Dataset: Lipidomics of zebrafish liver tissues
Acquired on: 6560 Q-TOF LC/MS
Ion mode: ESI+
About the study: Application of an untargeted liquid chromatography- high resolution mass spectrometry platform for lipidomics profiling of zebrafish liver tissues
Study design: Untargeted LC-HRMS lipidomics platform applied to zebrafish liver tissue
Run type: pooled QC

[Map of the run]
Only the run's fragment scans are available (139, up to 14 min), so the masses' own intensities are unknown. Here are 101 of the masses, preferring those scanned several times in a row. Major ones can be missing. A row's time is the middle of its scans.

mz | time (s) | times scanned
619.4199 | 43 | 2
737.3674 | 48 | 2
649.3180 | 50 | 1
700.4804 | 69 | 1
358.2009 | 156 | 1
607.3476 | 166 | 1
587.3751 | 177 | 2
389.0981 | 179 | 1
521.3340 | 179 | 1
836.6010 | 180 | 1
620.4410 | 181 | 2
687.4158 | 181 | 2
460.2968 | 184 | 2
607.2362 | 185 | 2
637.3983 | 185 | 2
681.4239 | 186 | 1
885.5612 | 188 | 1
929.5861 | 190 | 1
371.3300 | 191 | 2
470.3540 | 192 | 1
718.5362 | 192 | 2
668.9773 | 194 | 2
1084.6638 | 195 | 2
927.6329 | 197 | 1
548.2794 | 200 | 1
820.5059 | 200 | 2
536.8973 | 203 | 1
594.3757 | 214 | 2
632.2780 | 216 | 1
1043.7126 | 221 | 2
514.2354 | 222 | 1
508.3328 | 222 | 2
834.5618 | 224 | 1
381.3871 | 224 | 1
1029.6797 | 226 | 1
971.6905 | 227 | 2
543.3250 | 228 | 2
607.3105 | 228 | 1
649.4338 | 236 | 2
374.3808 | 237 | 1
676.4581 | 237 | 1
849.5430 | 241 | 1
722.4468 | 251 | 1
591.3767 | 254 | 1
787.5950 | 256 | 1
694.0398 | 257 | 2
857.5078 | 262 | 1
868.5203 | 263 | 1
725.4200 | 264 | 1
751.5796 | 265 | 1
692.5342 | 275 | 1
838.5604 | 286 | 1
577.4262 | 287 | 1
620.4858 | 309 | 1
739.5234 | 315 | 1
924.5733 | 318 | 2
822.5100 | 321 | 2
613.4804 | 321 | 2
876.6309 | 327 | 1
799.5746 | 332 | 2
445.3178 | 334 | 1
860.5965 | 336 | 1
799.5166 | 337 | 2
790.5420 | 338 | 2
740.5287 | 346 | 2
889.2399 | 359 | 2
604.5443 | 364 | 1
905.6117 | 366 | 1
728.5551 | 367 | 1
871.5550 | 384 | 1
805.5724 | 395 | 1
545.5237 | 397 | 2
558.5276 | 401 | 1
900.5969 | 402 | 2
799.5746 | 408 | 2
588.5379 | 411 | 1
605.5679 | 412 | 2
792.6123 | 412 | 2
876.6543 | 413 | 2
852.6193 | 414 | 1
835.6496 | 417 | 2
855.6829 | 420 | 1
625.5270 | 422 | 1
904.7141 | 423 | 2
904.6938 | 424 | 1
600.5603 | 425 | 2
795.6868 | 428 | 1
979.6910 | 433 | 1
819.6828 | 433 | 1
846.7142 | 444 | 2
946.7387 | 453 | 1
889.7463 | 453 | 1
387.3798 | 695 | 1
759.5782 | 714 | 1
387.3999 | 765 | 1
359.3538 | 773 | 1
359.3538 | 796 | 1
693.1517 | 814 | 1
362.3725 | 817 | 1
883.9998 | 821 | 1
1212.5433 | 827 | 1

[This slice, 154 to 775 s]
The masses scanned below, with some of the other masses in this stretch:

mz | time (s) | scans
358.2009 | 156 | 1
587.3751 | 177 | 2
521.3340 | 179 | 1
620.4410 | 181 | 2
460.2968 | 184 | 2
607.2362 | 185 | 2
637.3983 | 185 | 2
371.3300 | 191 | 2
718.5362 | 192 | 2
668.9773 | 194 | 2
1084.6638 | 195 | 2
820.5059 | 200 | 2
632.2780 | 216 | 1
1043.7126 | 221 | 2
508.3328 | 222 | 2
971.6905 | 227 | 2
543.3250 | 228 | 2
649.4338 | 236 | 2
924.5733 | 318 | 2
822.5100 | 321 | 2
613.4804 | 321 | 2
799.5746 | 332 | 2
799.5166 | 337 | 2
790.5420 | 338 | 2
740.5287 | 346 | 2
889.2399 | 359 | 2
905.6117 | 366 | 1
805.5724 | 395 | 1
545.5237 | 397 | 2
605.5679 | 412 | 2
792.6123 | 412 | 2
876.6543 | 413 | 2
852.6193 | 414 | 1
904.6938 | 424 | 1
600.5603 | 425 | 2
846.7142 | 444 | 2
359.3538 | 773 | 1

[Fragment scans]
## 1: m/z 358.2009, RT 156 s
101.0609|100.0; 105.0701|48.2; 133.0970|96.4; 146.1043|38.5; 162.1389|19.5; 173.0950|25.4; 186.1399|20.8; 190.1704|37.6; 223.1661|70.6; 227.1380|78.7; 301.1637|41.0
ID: Small ions: 133.0970 C5H13N2O2+, 105.0701 C8H9+.

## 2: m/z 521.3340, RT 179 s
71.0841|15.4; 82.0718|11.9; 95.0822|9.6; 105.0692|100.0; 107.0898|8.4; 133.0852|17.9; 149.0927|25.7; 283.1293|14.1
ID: Candidate ion formulas, none certain: C24H50NaO10+, score 0.19. Small ions: 105.0692 C8H9+.

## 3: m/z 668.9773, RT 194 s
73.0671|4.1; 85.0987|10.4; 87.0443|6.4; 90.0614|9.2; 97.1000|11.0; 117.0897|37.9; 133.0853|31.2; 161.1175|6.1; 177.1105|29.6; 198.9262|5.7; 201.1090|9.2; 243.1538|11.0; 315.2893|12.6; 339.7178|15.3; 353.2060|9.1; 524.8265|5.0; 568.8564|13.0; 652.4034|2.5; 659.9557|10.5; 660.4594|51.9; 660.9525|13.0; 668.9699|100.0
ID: Small ions: 161.1175 C8H17O3+, 97.1000 C7H13+, 87.0443 C4H7O2+.

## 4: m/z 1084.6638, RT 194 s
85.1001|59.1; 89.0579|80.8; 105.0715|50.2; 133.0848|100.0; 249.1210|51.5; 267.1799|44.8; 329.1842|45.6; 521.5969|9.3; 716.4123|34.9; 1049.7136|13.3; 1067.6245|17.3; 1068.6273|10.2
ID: Neutral losses: NH3 to 1067.6245. Small ions: 85.1001 C6H13+.

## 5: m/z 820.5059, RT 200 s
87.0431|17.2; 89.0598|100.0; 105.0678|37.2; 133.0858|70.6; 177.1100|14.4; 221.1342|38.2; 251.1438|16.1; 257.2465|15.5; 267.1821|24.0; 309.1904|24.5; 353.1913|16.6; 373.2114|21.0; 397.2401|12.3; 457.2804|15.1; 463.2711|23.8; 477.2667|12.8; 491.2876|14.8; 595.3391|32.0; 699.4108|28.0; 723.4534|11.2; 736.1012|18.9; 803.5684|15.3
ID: Small ions: 89.0598 C4H9O2+, 87.0431 C4H7O2+. Possible markers: 89.0598 (polyethylene glycol unit).

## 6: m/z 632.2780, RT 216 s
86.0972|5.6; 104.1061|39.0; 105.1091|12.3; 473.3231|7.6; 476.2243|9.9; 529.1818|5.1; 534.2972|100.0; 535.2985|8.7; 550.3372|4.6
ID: Neutral losses: H3PO4 to 534.2972. Small ions: 104.1061 C5H14NO+, 86.0972 C5H12N+. Possible markers: 104.1061 (choline).

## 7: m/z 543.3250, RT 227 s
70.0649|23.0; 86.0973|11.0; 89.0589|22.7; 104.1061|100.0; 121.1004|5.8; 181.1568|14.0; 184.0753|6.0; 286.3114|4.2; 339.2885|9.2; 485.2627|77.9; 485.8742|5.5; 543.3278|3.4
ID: Candidate ion formulas, none certain: C27H48N2O7P+, score 0.10. Small ions: 121.1004 C9H13+, 104.1061 C5H14NO+, 89.0589 C4H9O2+, 86.0973 C5H12N+, 70.0649 C4H8N+. Possible markers: 104.1061 (choline), 89.0589 (polyethylene glycol unit), 70.0649 (proline immonium).

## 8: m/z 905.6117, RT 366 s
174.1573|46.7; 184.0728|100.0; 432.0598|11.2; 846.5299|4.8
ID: Likely formula C50H82NO10P ([M+NH4]+, ion C50H86N2O10P+).
Peak assignments:
  184.0728 C5H15NO4P+
  846.5299 C47H77NO10P+
Chance of each structure for C50H82NO10P [M+NH4]+:
  CCCCCC=CCC=CCC=CCC=CCCCCCC(=O)OCC(COP(=O)([O-])OCC[N+](C)(C)C)OC(=O)CCCC=CCC1C=CC(=O)C1C=CC(O)CCCCC, p=0.10
  none of these, p=0.90

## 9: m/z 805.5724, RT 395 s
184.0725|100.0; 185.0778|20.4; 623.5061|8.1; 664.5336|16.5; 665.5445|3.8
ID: Ion formula probably C42H82N2O10P+.
Peak assignments:
  184.0725 C5H15NO4P+

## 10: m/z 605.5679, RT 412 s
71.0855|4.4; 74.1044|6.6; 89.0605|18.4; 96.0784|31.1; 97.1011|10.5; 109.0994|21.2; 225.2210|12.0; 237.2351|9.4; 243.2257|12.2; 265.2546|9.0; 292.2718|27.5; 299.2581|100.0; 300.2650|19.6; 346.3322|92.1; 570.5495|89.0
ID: Candidate ion formulas, none certain: C38H73N2O3+, score 0.17. Small ions: 97.1011 C7H13+, 89.0605 C4H9O2+. Possible markers: 89.0605 (polyethylene glycol unit).

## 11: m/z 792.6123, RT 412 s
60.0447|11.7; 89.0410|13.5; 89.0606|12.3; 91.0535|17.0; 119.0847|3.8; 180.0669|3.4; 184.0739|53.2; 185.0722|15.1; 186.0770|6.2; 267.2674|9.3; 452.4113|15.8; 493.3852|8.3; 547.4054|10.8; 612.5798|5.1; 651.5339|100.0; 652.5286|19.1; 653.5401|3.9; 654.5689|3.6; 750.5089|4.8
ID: Small ions: 91.0535 C7H7+, 89.0606 C4H9O2+, 60.0447 C2H6NO+. Possible markers: 91.0535 (benzyl or tropylium).

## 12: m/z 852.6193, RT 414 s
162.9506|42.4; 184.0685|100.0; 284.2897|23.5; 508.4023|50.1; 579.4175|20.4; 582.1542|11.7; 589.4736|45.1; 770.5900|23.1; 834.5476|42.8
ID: Ion formula probably C48H87NO9P+.

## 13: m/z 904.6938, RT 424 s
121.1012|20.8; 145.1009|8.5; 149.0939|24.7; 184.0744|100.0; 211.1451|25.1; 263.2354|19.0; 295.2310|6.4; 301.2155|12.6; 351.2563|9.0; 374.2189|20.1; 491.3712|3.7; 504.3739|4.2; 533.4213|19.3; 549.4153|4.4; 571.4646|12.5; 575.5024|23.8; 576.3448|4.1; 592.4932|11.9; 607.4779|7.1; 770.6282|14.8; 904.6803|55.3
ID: Small ions: 145.1009 C11H13+, 121.1012 C9H13+.

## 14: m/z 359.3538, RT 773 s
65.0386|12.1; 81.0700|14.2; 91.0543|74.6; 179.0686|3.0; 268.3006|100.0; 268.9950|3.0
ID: Small ions: 91.0543 C7H7+, 81.0700 C6H9+, 65.0386 C5H5+. Possible markers: 91.0543 (benzyl or tropylium).

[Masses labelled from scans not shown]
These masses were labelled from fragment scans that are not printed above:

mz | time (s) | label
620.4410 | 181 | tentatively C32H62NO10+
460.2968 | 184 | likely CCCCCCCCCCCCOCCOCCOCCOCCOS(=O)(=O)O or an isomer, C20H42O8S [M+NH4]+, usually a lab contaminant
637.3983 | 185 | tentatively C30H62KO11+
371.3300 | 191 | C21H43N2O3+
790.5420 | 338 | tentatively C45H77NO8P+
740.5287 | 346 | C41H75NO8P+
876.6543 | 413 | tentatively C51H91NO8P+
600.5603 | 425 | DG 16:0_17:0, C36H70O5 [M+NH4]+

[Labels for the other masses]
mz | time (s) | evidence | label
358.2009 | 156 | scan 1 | not assigned
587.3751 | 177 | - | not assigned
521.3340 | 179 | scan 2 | not assigned
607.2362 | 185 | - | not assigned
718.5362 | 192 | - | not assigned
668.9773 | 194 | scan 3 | not assigned
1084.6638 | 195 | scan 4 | not assigned
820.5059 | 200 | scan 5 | not assigned
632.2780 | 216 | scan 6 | not assigned
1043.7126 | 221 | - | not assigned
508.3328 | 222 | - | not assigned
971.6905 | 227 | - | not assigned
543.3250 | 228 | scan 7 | not assigned
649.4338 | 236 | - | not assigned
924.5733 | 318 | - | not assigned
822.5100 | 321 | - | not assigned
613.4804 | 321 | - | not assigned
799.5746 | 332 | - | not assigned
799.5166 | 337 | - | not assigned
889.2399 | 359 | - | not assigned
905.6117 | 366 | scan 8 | probably C50H82NO10P [M+NH4]+
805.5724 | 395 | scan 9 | tentatively C42H82N2O10P+
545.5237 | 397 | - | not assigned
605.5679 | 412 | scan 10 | not assigned
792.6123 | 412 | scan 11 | not assigned
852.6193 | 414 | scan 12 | tentatively C48H87NO9P+
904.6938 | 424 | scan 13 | not assigned
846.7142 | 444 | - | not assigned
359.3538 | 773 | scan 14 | not assigned